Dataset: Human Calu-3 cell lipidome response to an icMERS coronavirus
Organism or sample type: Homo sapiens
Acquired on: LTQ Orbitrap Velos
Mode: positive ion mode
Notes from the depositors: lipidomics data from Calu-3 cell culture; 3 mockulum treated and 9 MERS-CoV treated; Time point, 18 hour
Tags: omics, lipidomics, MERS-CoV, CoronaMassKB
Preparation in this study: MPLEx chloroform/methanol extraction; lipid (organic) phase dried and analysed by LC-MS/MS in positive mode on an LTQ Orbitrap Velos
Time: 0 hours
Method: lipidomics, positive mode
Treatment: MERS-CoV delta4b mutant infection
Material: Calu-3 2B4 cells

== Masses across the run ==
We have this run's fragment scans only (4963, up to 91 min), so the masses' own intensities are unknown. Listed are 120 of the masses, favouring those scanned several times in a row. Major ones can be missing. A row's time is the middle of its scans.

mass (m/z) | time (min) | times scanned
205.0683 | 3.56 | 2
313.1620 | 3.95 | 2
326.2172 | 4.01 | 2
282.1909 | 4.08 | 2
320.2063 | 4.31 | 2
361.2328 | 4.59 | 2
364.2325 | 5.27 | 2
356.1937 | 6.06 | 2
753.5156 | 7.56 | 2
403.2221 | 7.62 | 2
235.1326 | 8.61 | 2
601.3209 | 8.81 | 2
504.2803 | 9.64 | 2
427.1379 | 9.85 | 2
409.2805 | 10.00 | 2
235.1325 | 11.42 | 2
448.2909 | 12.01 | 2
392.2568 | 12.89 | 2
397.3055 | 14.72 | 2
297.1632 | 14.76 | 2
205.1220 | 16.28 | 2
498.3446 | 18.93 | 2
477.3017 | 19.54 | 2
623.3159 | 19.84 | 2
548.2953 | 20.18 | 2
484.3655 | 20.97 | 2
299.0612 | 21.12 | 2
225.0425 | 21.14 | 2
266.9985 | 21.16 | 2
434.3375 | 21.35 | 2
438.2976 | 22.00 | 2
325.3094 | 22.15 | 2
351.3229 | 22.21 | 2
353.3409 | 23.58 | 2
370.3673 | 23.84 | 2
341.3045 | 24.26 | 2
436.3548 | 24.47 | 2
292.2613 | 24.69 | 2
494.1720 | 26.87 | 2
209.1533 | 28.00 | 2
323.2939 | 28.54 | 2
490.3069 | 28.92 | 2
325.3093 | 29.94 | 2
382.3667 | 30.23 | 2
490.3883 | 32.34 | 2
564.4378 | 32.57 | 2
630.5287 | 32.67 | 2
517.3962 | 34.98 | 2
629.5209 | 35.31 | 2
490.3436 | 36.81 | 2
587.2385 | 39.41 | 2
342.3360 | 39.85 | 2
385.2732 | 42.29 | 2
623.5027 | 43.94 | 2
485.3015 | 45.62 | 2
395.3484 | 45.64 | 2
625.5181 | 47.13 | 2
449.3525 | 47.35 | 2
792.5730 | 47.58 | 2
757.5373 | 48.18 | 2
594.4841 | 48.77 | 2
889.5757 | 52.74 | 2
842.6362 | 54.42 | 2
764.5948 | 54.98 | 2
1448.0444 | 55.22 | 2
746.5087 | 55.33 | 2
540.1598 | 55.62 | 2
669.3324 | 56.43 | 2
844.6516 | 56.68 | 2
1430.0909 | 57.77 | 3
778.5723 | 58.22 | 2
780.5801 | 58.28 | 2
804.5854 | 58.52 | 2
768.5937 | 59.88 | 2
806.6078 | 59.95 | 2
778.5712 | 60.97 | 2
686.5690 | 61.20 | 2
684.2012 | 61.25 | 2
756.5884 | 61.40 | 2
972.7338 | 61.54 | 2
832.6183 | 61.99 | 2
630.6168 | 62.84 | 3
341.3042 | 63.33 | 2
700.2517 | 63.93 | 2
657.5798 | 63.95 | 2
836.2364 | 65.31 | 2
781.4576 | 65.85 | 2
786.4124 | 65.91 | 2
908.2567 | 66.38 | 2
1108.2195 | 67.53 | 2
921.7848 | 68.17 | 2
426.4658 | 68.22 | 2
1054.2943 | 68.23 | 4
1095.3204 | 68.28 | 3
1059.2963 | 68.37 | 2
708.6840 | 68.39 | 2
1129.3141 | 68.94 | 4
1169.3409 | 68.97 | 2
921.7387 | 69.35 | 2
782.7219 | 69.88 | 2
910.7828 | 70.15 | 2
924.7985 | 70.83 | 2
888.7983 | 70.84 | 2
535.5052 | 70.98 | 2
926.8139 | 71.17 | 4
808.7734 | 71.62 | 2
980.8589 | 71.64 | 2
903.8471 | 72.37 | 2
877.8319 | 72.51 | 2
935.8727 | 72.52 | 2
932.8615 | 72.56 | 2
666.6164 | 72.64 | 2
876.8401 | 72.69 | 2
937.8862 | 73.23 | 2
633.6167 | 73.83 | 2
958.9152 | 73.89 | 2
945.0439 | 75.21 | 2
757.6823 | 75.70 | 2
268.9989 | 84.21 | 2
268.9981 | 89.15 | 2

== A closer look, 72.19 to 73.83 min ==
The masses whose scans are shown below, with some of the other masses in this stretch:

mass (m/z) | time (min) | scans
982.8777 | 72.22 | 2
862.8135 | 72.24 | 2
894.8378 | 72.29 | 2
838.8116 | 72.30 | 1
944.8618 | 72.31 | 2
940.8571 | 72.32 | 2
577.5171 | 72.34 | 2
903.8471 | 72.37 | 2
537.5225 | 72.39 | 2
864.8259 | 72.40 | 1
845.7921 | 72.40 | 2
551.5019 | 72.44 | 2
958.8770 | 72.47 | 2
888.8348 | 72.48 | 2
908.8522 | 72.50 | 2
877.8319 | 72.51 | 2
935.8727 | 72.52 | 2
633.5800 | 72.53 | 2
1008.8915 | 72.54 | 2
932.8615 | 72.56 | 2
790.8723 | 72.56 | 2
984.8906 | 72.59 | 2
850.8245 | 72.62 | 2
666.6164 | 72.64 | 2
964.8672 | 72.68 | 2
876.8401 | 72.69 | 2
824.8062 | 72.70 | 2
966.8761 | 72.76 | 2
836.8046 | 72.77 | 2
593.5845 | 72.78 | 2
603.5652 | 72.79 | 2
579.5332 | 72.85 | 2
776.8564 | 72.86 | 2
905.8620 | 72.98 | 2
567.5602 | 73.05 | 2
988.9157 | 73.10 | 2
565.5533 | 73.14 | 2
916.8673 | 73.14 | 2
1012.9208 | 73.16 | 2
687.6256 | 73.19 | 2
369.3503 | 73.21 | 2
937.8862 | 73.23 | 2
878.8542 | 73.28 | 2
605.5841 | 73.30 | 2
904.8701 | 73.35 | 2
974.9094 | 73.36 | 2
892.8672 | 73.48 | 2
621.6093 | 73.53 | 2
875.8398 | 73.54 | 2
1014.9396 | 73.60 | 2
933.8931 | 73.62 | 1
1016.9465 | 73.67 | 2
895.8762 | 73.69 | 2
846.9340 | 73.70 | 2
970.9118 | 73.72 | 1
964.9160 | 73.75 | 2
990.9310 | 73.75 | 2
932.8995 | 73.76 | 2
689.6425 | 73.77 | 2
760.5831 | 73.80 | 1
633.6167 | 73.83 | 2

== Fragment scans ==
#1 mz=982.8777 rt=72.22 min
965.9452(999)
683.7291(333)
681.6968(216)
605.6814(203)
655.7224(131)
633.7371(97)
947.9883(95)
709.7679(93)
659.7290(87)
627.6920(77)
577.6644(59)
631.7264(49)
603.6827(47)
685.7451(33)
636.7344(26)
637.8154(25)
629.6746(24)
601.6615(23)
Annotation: Tentative composition C63H116NO6+. Much of the strong signal is not assigned to this ion.

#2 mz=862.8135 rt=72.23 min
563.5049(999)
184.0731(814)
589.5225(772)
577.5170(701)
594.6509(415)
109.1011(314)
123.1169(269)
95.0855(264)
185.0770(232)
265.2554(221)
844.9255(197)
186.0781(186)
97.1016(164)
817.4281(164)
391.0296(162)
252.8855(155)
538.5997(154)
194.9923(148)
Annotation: Low-mass fragments fit 123.1169 C9H15+, 109.1011 C8H13+, 97.1016 C7H13+, 95.0855 C7H11+. Formula: undetermined. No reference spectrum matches.

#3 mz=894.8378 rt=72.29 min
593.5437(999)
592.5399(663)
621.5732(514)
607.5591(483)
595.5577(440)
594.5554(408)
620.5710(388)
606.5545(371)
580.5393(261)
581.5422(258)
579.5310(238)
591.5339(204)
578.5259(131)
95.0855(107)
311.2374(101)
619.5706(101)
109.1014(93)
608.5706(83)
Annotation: Ion formula C56H110NO6+; adduct and structure open. What was isolated is the M+2 isotope of that ion.

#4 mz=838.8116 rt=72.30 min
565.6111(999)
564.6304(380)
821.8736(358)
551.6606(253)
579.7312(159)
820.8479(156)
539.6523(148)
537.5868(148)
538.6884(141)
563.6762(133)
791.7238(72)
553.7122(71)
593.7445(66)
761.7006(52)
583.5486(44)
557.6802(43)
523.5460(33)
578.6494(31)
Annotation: Tentative composition C53H106NO5+. What was isolated is the M+2 isotope of that ion.

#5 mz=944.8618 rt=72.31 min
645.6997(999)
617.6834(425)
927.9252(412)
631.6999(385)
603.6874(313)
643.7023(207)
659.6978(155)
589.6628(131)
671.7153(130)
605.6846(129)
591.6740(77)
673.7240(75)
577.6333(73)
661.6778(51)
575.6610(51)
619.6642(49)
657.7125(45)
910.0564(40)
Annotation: Tentative composition C60H114NO6+.

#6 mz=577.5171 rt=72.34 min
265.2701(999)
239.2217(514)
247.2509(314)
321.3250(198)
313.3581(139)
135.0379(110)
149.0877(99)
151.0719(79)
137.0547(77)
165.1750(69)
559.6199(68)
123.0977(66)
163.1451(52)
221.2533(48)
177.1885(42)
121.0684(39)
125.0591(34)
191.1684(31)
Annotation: Ion formula C37H69O4+; adduct and structure open. This scan alone may not settle the call. Much of the strong signal is not assigned to this ion.

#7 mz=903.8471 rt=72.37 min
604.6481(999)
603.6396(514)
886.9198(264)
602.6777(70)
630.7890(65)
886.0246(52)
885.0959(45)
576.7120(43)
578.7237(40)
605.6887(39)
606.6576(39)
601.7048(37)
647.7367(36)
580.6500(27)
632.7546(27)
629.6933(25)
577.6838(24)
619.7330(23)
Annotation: Tentative composition C57H111N2O5+. Another ion of the same compound would help confirm this.

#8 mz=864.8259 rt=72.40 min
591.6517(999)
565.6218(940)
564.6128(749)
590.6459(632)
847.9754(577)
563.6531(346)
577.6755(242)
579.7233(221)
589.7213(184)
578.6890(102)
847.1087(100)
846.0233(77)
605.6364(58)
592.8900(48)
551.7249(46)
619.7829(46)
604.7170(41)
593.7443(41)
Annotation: Tentative composition C55H108NO5+. What was isolated is the M+2 isotope of that ion.

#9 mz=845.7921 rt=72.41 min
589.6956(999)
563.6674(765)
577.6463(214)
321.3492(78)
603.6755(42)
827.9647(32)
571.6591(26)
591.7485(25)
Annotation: Tentative composition C55H105O5+. This scan alone may not settle the call.

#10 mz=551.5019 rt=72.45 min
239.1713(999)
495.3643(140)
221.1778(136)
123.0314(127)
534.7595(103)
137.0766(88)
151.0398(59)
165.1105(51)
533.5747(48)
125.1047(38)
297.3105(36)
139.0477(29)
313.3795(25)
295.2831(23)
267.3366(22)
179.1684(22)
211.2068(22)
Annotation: Ion formula C35H67O4+; adduct and structure open. This scan alone may not settle the call. Much of the strong signal is not assigned to this ion.

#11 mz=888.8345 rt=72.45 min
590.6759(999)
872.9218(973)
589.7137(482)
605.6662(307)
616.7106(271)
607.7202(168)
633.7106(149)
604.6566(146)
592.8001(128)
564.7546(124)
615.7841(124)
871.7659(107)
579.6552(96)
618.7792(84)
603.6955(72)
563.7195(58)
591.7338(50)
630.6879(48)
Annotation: Tentative composition C57H110NO5+. This scan alone may not settle the call.

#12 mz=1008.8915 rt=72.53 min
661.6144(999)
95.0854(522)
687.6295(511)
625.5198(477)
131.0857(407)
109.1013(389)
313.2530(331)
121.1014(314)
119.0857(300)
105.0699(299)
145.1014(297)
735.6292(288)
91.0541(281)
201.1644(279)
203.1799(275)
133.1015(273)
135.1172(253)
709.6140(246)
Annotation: Lipid: TG 62:6 (C65H114O6, [M+NH4]+).

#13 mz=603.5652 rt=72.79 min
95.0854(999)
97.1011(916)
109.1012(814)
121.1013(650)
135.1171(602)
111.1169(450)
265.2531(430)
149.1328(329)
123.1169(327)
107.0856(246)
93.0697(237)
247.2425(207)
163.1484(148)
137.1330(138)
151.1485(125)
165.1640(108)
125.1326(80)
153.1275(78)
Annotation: Low-mass fragments fit 135.1171 C10H15+, 121.1013 C9H13+, 109.1012 C8H13+, 97.1011 C7H13+, 95.0854 C7H11+. Formula: undetermined. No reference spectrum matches.

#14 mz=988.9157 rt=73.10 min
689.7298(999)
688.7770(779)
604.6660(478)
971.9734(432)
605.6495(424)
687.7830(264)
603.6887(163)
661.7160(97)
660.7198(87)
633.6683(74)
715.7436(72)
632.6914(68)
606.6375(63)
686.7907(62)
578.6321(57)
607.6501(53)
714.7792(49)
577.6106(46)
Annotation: Tentative composition C63H120NO6+. What was isolated is the M+2 isotope of that ion.

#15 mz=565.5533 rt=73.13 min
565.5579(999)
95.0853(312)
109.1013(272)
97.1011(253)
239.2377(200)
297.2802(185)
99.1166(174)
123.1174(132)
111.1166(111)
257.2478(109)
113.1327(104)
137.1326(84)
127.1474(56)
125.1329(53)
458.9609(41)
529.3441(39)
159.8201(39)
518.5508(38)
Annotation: Low-mass fragments fit 123.1174 C9H15+, 109.1013 C8H13+, 99.1166 C7H15+, 97.1011 C7H13+, 95.0853 C7H11+. Candidate ion formulas, none certain: C37H73O3+ 0.80. If right, neutral C37H72O3, [M+H]+. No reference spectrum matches.

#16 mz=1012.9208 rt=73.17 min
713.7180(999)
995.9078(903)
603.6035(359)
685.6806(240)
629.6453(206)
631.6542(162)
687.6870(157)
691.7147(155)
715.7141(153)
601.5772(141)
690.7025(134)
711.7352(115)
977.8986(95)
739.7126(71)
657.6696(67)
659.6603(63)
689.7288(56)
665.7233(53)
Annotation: Ion formula C65H122NO6+; adduct and structure open. This scan alone may not settle the call.

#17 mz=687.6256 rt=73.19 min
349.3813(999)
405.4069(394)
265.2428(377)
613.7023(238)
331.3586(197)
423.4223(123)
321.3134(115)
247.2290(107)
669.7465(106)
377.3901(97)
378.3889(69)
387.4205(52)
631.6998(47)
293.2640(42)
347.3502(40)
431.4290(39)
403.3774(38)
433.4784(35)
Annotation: Ion formula C45H83O4+; adduct and structure open. This scan alone may not settle the call.

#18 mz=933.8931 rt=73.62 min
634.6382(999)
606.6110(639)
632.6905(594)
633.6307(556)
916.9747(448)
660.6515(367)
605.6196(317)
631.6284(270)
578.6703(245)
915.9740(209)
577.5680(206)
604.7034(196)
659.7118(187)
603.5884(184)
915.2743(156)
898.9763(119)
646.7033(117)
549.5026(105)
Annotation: Tentatively the lipid Cer 59:3;O4 (C59H113NO5, [M+NH4]+).

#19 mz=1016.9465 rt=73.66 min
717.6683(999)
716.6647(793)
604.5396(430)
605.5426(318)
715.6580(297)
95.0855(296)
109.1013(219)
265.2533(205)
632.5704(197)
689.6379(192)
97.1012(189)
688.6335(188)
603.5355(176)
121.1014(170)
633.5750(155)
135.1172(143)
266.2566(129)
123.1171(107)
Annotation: Tentative composition C65H124NO6+. What was isolated is the M+2 isotope of that ion.

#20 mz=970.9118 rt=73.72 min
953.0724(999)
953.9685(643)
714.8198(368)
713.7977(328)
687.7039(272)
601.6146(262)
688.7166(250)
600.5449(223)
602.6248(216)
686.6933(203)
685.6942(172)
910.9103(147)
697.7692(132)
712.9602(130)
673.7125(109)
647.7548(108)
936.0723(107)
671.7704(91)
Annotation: Tentative composition C63H120NO5+. This scan alone may not settle the call.

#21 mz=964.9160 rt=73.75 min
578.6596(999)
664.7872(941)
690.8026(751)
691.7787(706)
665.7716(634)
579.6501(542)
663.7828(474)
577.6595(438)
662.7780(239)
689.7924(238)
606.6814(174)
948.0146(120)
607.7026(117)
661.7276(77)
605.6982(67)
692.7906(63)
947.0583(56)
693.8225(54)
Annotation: Tentative composition C61H120NO6+. What was isolated is the M+2 isotope of that ion.

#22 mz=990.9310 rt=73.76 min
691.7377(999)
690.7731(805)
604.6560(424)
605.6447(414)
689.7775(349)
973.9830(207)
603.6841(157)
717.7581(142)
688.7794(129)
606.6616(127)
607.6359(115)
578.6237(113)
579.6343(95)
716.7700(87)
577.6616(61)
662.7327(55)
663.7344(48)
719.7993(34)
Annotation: Tentative composition C63H122NO6+. What was isolated is the M+2 isotope of that ion.

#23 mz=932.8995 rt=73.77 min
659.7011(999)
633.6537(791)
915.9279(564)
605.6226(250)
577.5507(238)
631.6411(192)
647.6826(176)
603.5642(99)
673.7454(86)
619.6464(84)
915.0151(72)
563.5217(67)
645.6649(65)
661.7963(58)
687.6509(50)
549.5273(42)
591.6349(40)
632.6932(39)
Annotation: Tentative composition C60H118NO5+.

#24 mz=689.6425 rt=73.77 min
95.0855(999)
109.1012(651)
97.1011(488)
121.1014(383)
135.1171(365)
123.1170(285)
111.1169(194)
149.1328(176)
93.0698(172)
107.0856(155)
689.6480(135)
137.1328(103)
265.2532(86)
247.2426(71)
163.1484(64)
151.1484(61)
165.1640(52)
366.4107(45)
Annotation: Tentative composition C45H85O4+.

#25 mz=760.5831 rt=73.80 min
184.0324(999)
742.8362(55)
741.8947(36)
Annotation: Ion formula C42H83NO8P+; adduct and structure open. This scan alone may not settle the call.

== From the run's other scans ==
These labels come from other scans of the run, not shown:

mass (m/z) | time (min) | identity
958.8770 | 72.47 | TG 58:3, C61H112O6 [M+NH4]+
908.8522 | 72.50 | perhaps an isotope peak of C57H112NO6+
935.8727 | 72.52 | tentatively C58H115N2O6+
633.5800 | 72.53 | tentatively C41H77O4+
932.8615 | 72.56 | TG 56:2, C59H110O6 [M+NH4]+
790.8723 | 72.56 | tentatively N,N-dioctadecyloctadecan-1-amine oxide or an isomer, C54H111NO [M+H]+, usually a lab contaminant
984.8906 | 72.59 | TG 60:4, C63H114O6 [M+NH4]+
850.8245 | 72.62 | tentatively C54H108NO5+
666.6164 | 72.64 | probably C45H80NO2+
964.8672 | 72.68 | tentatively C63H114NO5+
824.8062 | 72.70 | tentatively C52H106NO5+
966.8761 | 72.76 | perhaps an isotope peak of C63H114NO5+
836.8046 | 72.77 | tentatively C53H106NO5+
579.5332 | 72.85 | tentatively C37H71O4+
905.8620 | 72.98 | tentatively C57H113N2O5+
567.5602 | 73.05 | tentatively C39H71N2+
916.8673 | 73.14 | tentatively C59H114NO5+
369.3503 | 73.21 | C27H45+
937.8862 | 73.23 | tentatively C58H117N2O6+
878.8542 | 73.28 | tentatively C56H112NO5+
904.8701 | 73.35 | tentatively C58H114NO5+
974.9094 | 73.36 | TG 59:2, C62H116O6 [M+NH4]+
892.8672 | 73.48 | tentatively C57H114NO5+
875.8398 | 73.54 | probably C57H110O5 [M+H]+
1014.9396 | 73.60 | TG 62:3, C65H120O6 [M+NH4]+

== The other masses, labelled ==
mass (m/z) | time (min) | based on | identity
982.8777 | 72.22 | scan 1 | tentatively C63H116NO6+ (the spectrum may be mixed)
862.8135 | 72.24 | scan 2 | no label
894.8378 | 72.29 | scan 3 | perhaps an isotope peak of C56H110NO6+
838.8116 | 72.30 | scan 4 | perhaps an isotope peak of C53H106NO5+
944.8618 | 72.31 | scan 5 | tentatively C60H114NO6+
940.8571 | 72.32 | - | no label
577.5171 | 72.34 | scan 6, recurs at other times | probably C37H69O4+ (the spectrum may be mixed) (perhaps background, or a peak's tail)
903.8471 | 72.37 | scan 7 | tentatively C57H111N2O5+
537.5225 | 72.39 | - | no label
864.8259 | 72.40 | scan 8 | perhaps an isotope peak of C55H108NO5+
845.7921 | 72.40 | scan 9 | tentatively C55H105O5+
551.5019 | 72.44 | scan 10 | probably C35H67O4+ (the spectrum may be mixed)
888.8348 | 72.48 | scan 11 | tentatively C57H110NO5+
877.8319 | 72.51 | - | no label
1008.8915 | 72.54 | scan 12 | TG 62:6, C65H114O6 [M+NH4]+
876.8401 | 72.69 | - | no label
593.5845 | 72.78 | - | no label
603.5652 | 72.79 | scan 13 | no label
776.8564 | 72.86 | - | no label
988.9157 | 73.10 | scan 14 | perhaps an isotope peak of C63H120NO6+
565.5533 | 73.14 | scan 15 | no label
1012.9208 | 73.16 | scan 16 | probably C65H122NO6+
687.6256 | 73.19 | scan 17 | probably C45H83O4+
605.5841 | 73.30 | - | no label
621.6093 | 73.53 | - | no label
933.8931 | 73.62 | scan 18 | tentatively Cer 59:3;O4, C59H113NO5 [M+NH4]+
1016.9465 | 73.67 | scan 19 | perhaps an isotope peak of C65H124NO6+
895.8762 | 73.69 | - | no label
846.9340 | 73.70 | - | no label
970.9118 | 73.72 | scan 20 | tentatively C63H120NO5+
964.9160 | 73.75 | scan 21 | perhaps an isotope peak of C61H120NO6+
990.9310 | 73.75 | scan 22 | perhaps an isotope peak of C63H122NO6+
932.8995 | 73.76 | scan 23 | tentatively C60H118NO5+
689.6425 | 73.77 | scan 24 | tentatively C45H85O4+
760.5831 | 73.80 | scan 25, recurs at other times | probably C42H83NO8P+ (perhaps background, or a peak's tail)
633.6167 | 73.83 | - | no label